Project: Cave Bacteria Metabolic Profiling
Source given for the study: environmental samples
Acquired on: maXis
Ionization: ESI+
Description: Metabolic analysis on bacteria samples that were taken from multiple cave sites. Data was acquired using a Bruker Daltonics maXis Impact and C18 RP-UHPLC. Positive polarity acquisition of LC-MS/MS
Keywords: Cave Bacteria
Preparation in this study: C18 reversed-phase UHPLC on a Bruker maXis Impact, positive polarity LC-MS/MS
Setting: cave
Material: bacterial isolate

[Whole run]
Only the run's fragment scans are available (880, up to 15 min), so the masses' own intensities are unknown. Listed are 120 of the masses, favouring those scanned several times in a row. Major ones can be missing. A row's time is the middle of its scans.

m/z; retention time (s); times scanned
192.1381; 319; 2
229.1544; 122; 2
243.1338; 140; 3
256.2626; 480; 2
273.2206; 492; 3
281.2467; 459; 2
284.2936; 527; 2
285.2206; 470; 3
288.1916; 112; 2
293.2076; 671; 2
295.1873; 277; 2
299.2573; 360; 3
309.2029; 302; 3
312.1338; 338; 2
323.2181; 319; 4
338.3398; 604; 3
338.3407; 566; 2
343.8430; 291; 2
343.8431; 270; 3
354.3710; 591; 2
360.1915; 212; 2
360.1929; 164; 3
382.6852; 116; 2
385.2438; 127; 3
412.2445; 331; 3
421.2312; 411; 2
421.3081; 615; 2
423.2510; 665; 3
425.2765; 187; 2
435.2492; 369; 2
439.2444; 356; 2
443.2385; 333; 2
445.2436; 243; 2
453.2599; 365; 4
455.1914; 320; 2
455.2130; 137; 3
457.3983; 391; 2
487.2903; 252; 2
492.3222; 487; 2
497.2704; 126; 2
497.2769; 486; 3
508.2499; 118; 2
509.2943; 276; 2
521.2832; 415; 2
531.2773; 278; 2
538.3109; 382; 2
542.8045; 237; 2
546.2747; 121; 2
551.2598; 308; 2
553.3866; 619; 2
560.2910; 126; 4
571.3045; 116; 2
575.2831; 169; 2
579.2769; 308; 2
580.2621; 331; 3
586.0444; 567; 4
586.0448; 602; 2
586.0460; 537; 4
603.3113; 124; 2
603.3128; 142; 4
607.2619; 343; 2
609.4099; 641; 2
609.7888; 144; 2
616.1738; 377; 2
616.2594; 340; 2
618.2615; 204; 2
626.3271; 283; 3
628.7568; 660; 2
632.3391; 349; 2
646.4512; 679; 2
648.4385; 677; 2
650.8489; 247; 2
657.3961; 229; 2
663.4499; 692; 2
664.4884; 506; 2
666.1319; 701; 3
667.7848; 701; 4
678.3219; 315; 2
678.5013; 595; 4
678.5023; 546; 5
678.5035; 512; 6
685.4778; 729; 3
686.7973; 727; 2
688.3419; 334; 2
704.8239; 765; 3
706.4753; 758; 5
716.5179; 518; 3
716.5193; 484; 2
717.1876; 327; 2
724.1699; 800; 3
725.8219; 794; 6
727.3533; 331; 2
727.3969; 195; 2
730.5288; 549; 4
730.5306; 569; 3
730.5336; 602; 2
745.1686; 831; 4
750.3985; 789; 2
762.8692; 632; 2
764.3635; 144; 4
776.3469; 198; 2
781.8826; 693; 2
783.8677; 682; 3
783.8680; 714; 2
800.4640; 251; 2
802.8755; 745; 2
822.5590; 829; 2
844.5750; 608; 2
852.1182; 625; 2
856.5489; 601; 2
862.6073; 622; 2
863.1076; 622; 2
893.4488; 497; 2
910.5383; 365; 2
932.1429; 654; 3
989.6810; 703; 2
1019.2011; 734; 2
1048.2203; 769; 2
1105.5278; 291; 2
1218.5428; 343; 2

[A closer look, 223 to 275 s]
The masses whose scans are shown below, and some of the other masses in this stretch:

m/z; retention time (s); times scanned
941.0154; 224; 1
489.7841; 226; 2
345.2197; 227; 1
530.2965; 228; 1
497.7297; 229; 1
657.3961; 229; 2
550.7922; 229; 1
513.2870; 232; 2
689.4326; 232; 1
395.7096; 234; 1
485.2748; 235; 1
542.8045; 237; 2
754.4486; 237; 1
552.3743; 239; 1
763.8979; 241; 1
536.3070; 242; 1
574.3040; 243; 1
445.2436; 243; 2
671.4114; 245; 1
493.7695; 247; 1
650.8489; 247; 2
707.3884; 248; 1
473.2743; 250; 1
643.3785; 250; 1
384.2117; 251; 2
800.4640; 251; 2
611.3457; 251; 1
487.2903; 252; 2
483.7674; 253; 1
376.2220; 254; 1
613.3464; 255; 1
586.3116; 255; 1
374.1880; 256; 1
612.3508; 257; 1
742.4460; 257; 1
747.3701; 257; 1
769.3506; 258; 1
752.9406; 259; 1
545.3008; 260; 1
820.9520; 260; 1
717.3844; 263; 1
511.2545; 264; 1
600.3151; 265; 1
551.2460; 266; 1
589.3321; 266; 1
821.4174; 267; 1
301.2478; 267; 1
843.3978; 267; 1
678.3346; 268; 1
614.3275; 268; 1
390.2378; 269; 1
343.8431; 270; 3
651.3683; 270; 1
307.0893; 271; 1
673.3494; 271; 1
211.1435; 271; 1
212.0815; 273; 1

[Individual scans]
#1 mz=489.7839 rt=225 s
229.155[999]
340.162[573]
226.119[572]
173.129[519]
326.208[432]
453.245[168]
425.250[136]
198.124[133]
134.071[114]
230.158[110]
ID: No annotation.

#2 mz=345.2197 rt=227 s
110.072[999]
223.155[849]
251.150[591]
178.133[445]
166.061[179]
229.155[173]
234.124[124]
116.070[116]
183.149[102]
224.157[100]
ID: Probably not a sample metabolite as such: magnesium adduct ion, MgC13H34N2O5Na+. Confidence 0.51.

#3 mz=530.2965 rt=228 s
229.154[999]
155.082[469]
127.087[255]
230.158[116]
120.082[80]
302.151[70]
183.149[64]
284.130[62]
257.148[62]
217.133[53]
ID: [M+H]+ of C27H39N5O6; a weak lead is CCC(C)C(NC(=O)C1CCCN1C(=O)C(Cc1ccccc1)NC(=O)C1CCCN1C(=O)CN)C(=O)O or something close to it. Confidence 0.51.
Possible structures for C27H39N5O6 [M+H]+ (probability):
- CCC(C)C(NC(=O)C1CCCN1C(=O)C(Cc1ccccc1)NC(=O)C1CCCN1C(=O)CN)C(=O)O, p=29%
- CC(C)CC(NC(=O)C1CCCN1C(=O)C(Cc1ccccc1)NC(=O)C1CCCN1C(=O)CN)C(=O)O, p=17%
- not listed, p=54%
Peaks:
- 302.151 C16H20N3O3+
- 284.130 C17H18NO3+
- 229.154 C11H21N2O3+
- 217.133 C13H17N2O+
- 183.149 C10H19N2O+
- 155.082 C7H11N2O2+
- 127.087 C6H11N2O+
- 120.082 C8H10N+

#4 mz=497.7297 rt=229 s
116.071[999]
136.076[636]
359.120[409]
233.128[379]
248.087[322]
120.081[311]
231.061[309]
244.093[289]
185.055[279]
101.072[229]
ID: Low-mass fragments fit 116.071 C5H10NO2+, 101.072 C4H9N2O+.

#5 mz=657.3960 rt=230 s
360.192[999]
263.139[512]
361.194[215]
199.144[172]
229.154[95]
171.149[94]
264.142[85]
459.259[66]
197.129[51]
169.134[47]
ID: [M+H]+ of C34H52N6O7; probably CC(C)C(N)C(=O)NC(C(=O)NC(C(=O)N1CCCC1C(=O)N1CCCC1C(=O)NC(Cc1ccccc1)C(=O)O)C(C)C)C(C)C or a near isomer. Confidence 0.71.
Peaks:
- 263.139 C14H19N2O3+
- 229.154 C11H21N2O3+
- 199.144 C10H19N2O2+
- 197.129 C10H17N2O2+
- 171.149 C9H19N2O+
- 169.134 C9H17N2O+

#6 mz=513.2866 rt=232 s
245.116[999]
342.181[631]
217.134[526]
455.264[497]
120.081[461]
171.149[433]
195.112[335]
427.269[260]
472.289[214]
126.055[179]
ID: No confident match or formula.

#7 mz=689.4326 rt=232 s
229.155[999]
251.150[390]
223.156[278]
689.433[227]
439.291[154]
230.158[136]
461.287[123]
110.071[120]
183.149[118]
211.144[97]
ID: [M+H]+ of C34H56N8O7; a weak lead is CC(C)CC(NC(=O)C1CCCN1C(=O)C(CC(C)C)NC(=O)C1CCCN1C(=O)C(CC(C)C)NC(=O)C(N)Cc1cnc[nH]1)C(=O)O or something close to it. Confidence 0.51.
Possible structures for C34H56N8O7 [M+H]+ (probability):
- CC(C)CC(NC(=O)C1CCCN1C(=O)C(CC(C)C)NC(=O)C1CCCN1C(=O)C(CC(C)C)NC(=O)C(N)Cc1cnc[nH]1)C(=O)O, p=31%
- CC(C)CC(N)C(=O)NC(Cc1cnc[nH]1)C(=O)NC(CC(C)C)C(=O)N1CCCC1C(=O)NC(CC(C)C)C(=O)N1CCCC1C(=O)O, p=4%
- not listed, p=65%
Peaks:
- 689.433 C34H57N8O7+ precursor
- 229.155 C11H21N2O3+
- 211.144 C11H19N2O2+
- 183.149 C10H19N2O+
- 110.071 C5H8N3+

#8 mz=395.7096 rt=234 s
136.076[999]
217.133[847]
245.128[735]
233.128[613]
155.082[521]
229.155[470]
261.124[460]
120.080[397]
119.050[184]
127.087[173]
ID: Not annotated.

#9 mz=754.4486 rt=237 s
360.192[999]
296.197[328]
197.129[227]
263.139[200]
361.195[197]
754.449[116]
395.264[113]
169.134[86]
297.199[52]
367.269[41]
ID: Ion C39H60N7O8+, likely [M+H]+ of C39H59N7O8; structure open. Confidence 0.89.
Possible structures for C39H59N7O8 [M+H]+ (probability):
- CC(C)C(N)C(=O)N1CCCC1C(=O)NC(C(=O)NC(C(=O)N1CCCC1C(=O)N1CCCC1C(=O)NC(Cc1ccccc1)C(=O)O)C(C)C)C(C)C (in silico), p=12%
- not listed, p=88%
Peaks:
- 754.449 C39H60N7O8+ precursor
- 263.139 C14H19N2O3+
- 197.129 C10H17N2O2+
- 169.134 C9H17N2O+

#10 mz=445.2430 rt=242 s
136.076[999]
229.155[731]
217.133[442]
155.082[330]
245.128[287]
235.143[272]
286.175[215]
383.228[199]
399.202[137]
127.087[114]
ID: Neutral losses: C2H6O to 399.202.

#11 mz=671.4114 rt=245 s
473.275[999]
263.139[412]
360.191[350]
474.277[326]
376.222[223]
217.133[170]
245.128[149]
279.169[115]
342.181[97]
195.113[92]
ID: [M+H]+ of C35H54N6O7; a weak lead is CC(C)CC(NC(=O)C(Cc1ccccc1)NC(=O)C1CCCN1C(=O)C1CCCN1C(=O)C(NC(=O)C(N)C(C)C)C(C)C)C(=O)O or something close to it. Confidence 0.55. Likely class: Polypeptides.
Peaks:
- 263.139 C14H19N2O3+
- 245.128 C14H17N2O2+
- 217.133 C13H17N2O+
- 195.113 C10H15N2O2+

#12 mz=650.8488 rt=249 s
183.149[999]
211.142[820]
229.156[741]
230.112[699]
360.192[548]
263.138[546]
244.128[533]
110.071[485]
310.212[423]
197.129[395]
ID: Unknown.

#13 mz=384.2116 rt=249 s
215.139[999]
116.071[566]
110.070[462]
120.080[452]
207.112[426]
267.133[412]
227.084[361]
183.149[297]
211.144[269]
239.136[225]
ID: Formula candidates: C18H30N3O6+, score 0.11. Low-mass fragments fit 116.071 C5H10NO2+.

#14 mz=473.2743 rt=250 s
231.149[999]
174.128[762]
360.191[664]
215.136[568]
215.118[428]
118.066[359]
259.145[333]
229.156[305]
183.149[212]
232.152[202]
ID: No annotation.

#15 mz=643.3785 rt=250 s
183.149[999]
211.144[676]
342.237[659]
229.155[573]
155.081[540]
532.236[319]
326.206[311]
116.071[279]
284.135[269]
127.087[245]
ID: [M+H]+ of C33H50N6O7; a weak lead is CCC(C)C(NC(=O)C1CCCN1C(=O)C(Cc1ccccc1)NC(=O)C1CCCN1C(=O)CN)C(=O)NC(CC(C)C)C(=O)O or something close to it. Confidence 0.50.
Possible structures for C33H50N6O7 [M+H]+ (probability):
- CCC(C)C(NC(=O)C1CCCN1C(=O)C(Cc1ccccc1)NC(=O)C1CCCN1C(=O)CN)C(=O)NC(CC(C)C)C(=O)O, p=10%
- CCC(C)C(NC(=O)C(NC(=O)C1CCCN1C(=O)C(Cc1ccccc1)NC(=O)C1CCCN1C(=O)CN)C(C)CC)C(=O)O, p=8%
- not listed, p=82%
Peaks:
- 284.135 C11H18N5O4+
- 229.155 C11H21N2O3+
- 211.144 C11H19N2O2+
- 183.149 C10H19N2O+
- 155.081 C7H11N2O2+
- 127.087 C6H11N2O+
- 116.071 C5H10NO2+

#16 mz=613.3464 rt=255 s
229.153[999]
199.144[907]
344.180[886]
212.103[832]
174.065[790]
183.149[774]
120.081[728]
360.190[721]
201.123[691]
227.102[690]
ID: Unknown.

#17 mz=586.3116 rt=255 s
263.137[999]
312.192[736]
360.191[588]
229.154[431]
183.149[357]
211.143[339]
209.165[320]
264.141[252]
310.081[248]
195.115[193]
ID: Best ion formula, uncertain: C26H44N5O10+. A better scan would help confirm this. Confidence 0.78.
Peaks:
- 312.192 C15H26N3O4+
- 229.154 C11H21N2O3+
- 211.143 C11H19N2O2+
- 209.165 C12H21N2O+
- 183.149 C10H19N2O+

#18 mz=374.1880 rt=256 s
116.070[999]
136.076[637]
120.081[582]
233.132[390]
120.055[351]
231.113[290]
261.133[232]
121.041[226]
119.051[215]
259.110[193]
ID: Low-mass fragments fit 116.070 C5H10NO2+.

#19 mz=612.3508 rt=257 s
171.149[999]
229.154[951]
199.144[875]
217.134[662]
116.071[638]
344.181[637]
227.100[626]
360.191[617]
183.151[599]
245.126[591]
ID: Low-mass fragments fit 116.071 C5H10NO2+.

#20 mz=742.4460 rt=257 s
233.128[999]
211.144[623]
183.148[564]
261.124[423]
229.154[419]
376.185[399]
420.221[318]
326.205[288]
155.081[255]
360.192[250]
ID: [M+H]+ of C38H59N7O8; a weak lead is CCC(C)C(NC(=O)C(NC(=O)C1CCCN1C(=O)C(Cc1ccccc1)NC(=O)C1CCCN1C(=O)CN)C(C)CC)C(=O)NC(C(=O)O)C(C)C or something close to it. A better scan would help confirm this. Confidence 0.50.
Possible structures for C38H59N7O8 [M+H]+ (probability):
- CCC(C)C(NC(=O)C(NC(=O)C1CCCN1C(=O)C(Cc1ccccc1)NC(=O)C1CCCN1C(=O)CN)C(C)CC)C(=O)NC(C(=O)O)C(C)C, p=21%
- CCC(C)C(NC(=O)C1CCCN1C(=O)C(Cc1ccccc1)NC(=O)C1CCCN1C(=O)CN)C(=O)NC(CC(C)C)C(=O)NC(C(=O)O)C(C)C, p=16%
- not listed, p=63%
Peaks:
- 261.124 C14H17N2O3+
- 233.128 C13H17N2O2+
- 229.154 C11H21N2O3+
- 211.144 C11H19N2O2+
- 183.148 C10H19N2O+
- 155.081 C7H11N2O2+

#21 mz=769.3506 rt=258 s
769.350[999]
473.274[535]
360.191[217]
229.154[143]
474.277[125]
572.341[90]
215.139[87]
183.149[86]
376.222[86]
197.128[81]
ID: Ion C39H50N6NaO9+, likely [M+Na]+ of C39H50N6O9; structure open. Another ion of the same compound would help confirm this. Confidence 0.90.

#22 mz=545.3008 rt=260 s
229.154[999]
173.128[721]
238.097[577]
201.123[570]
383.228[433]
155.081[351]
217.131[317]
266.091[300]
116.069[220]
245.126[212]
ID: Low-mass fragments fit 116.069 C5H10NO2+.

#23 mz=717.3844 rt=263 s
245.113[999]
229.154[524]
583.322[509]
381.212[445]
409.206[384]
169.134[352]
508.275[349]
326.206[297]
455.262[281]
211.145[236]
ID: Not annotated.

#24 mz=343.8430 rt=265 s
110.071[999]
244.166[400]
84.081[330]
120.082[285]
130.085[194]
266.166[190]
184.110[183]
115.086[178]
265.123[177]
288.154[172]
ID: Low-mass fragments fit 115.086 C5H11N2O+, 84.081 C5H10N+. Often a marker: 84.081 (lysine or pipecolate immonium); isomers are possible.

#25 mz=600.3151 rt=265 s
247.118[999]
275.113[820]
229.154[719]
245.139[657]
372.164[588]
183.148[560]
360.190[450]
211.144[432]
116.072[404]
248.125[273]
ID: Best ion formula, uncertain: C29H42N7O7+. Confidence 0.62.
Peaks:
- 229.154 C11H21N2O3+
- 211.144 C11H19N2O2+
- 183.148 C10H19N2O+
- 116.072 C5H10NO2+

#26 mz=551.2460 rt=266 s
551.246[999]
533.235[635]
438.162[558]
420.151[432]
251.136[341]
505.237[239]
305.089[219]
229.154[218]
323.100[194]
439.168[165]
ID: Ion C27H36N4NaO7+, likely [M+Na]+ of C27H36N4O7; structure open. A better scan would help confirm this. Confidence 0.70.
Peaks:
- 551.246 C27H36N4NaO7+ precursor
- 533.235 C27H34N4NaO6+ loss of H2O
- 505.237 C26H34N4NaO5+ loss of CH2O2
- 420.151 C21H23N3NaO5+ loss of C6H13NO2

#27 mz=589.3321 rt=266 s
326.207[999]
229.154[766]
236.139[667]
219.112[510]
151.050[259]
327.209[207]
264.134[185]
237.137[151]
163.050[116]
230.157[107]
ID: Ion C29H45N6O7+, likely [M+H]+ of C29H44N6O7; structure open. Confidence 0.83.
Peaks:
- 264.134 C13H18N3O3+
- 236.139 C12H18N3O2+
- 229.154 C11H21N2O3+
- 219.112 C12H15N2O2+
- 163.050 C8H7N2O2+
- 151.050 C7H7N2O2+

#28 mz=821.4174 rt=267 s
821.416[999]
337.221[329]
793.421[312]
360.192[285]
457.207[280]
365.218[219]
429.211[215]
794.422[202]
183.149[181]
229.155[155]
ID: Ion C41H57N8O10+, likely [M+H]+ of C41H56N8O10; structure open. Confidence 0.79.
Peaks:
- 821.416 C41H57N8O10+ precursor
- 793.421 C40H57N8O9+ loss of CO
- 183.149 C10H19N2O+

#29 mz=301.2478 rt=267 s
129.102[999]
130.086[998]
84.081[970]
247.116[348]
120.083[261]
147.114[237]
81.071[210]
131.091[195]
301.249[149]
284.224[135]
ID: [M+H]+ of C16H32N2O3; a weak lead is Lys-C10:0, CCCCCCCCCC(=O)NC(CCCCN)C(=O)O or something close to it. Confidence 0.58.
Possible structures for C16H32N2O3 [M+H]+ (probability):
- Lys-C10:0, CCCCCCCCCC(=O)NC(CCCCN)C(=O)O, p=31%
- C10:0 N-Acyl Lysine, CCCCCCCCCC(=O)NCCCCC(N)C(=O)O, p=6%
- not listed, p=63%
Peaks:
- 301.249 C16H33N2O3+ precursor
- 284.224 C16H30NO3+ loss of NH3
- 147.114 C6H15N2O2+ loss of C10H18O
- 130.086 C6H12NO2+ loss of C10H21NO
- 129.102 C6H13N2O+ loss of C10H20O2
- 84.081 C5H10N+
- 81.071 C6H9+

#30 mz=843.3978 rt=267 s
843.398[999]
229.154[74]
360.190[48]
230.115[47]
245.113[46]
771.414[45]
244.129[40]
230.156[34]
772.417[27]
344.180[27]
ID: Appears at about the same time as scan 28, and the two masses fit one molecule, C41H56N8O10, as [M+H]+ there and [M+Na]+ here. So this ion is probably C41H56N8NaO10+.

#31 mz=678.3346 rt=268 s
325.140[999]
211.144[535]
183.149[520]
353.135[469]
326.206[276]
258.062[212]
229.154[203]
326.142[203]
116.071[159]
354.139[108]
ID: Low-mass fragments fit 116.071 C5H10NO2+.

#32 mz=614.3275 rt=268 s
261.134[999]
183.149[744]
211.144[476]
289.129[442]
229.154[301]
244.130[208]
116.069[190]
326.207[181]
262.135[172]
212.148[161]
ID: Best ion formula, uncertain: C30H44N7O7+. Confidence 0.57.
Peaks:
- 229.154 C11H21N2O3+
- 211.144 C11H19N2O2+
- 183.149 C10H19N2O+

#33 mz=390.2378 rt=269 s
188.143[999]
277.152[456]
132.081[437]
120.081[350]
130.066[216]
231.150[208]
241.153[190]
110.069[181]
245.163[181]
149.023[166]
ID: Best ion formula, uncertain: C21H32N3O4+. A better scan would help confirm this. Confidence 0.75.
Peaks:
- 277.152 C15H21N2O3+ loss of C6H11NO
- 245.163 C15H21N2O+ loss of C6H11NO3
- 241.153 C12H21N2O3+ loss of C9H11NO
- 231.150 C14H19N2O+ loss of C7H13NO3
- 188.143 C13H18N+
- 149.023 C8H5O3+
- 132.081 C9H10N+
- 130.066 C9H8N+
- 120.081 C8H10N+

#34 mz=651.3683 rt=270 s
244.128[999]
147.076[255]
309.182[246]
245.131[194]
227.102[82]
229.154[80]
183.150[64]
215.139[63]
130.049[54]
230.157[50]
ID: Ion C31H51N6O9+, likely [M+H]+ of C31H50N6O9; structure open. Confidence 0.89.
Peaks:
- 230.157 C15H20NO+
- 229.154 C11H21N2O3+
- 215.139 C10H19N2O3+
- 183.150 C10H19N2O+
- 147.076 C5H11N2O3+
- 130.049 C5H8NO3+

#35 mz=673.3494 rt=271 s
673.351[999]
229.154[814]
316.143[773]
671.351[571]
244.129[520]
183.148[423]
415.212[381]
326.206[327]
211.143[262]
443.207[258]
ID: Appears at about the same time as scan 34, and together they fit one molecule, C31H50N6O9, as [M+H]+ there and [M+Na]+ here. That would make the ion C31H50N6NaO9+.

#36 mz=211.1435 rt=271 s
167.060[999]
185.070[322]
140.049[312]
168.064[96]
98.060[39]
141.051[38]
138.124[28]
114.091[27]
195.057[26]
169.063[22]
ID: Ion formula C11H19N2O2+; adduct and structure open. Some main peaks are unassigned, so the spectrum may be mixed.

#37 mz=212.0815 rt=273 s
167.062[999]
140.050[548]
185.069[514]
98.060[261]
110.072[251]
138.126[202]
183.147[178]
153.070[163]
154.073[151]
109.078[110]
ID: Best ion formula, uncertain: C12H10N3O+. Confidence 0.58.
Possible structures for C12H9N3O [M+H]+ (probability):
- 9H-pyrido[3,4-b]indole-3-carboxamide, NC(=O)c1cc2c(cn1)[nH]c1ccccc12, p=18%
- 9H-Pyrido[3,4-b]indole-1-carboxamide, NC(=O)c1nccc2c1[nH]c1ccccc12, p=4%
- not listed, p=78%
Peaks:
- 185.069 C11H9N2O+ loss of HCN
- 167.062 C11H7N2+ loss of CH3NO
- 140.050 C10H6N+ loss of C2H4N2O

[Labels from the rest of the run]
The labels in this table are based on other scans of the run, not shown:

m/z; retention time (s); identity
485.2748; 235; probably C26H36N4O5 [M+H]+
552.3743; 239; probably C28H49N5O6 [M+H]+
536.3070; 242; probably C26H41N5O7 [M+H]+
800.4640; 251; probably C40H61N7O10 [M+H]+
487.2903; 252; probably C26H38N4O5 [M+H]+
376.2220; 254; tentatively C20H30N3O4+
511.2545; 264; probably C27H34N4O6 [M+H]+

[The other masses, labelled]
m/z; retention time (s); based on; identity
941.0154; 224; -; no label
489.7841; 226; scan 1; no label
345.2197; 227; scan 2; probably a magnesium adduct ion
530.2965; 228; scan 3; tentatively CCC(C)C(NC(=O)C1CCCN1C(=O)C(Cc1ccccc1)NC(=O)C1CCCN1C(=O)CN)C(=O)O or an isomer, C27H39N5O6 [M+H]+
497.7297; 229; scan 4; no label
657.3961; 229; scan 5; likely CC(C)C(N)C(=O)NC(C(=O)NC(C(=O)N1CCCC1C(=O)N1CCCC1C(=O)NC(Cc1ccccc1)C(=O)O)C(C)C)C(C)C or an isomer, C34H52N6O7 [M+H]+
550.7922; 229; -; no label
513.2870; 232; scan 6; no label
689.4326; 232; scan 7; tentatively CC(C)CC(NC(=O)C1CCCN1C(=O)C(CC(C)C)NC(=O)C1CCCN1C(=O)C(CC(C)C)NC(=O)C(N)Cc1cnc[nH]1)C(=O)O or an isomer, C34H56N8O7 [M+H]+
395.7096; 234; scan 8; no label
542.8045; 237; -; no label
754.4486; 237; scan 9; probably C39H59N7O8 [M+H]+
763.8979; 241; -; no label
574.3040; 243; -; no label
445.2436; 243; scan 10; no label
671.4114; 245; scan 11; tentatively CC(C)CC(NC(=O)C(Cc1ccccc1)NC(=O)C1CCCN1C(=O)C1CCCN1C(=O)C(NC(=O)C(N)C(C)C)C(C)C)C(=O)O or an isomer, C35H54N6O7 [M+H]+
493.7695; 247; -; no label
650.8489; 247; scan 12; no label
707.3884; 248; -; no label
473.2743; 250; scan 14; no label
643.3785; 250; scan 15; tentatively CCC(C)C(NC(=O)C1CCCN1C(=O)C(Cc1ccccc1)NC(=O)C1CCCN1C(=O)CN)C(=O)NC(CC(C)C)C(=O)O or an isomer, C33H50N6O7 [M+H]+
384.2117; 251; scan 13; no label
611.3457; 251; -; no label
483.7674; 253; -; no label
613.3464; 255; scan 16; no label
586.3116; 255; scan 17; tentatively C26H44N5O10+
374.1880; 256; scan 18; no label
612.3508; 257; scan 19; no label
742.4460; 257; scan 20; tentatively CCC(C)C(NC(=O)C(NC(=O)C1CCCN1C(=O)C(Cc1ccccc1)NC(=O)C1CCCN1C(=O)CN)C(C)CC)C(=O)NC(C(=O)O)C(C)C or an isomer, C38H59N7O8 [M+H]+
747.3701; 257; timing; probably [M+H]+ of the molecule that gives 769.3506 (C39H50N6O9)
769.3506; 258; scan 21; probably C39H50N6O9 [M+Na]+
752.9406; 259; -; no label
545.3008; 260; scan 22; no label
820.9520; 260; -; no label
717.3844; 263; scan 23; no label
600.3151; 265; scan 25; tentatively C29H42N7O7+
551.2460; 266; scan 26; probably C27H36N4O7 [M+Na]+
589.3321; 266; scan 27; probably C29H44N6O7 [M+H]+
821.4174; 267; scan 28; probably C41H56N8O10 [M+H]+
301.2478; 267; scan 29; tentatively Lys-C10:0 or an isomer, C16H32N2O3 [M+H]+
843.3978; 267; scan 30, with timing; probably [M+Na]+ of the molecule that gives 821.4174 (C41H56N8O10)
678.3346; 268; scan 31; no label
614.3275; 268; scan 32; tentatively C30H44N7O7+
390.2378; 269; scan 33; tentatively C21H32N3O4+
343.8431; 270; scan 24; no label
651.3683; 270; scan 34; probably C31H50N6O9 [M+H]+
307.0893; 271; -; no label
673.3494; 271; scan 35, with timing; probably [M+Na]+ of the molecule that gives 651.3683 (C31H50N6O9)
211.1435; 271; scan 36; probably C11H19N2O2+ (the spectrum may be mixed)
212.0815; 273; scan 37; tentatively C12H10N3O+

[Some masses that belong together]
- At 258 s, 2 masses probably come from one molecule, C39H50N6O9: 769.3506 [M+Na]+ and 747.3701 [M+H]+.
- At 267 s, 2 masses probably come from one molecule, C41H56N8O10: 821.4174 [M+H]+ and 843.3978 [M+Na]+.
- At 270 s, 2 masses probably come from one molecule, C31H50N6O9: 651.3683 [M+H]+ and 673.3494 [M+Na]+.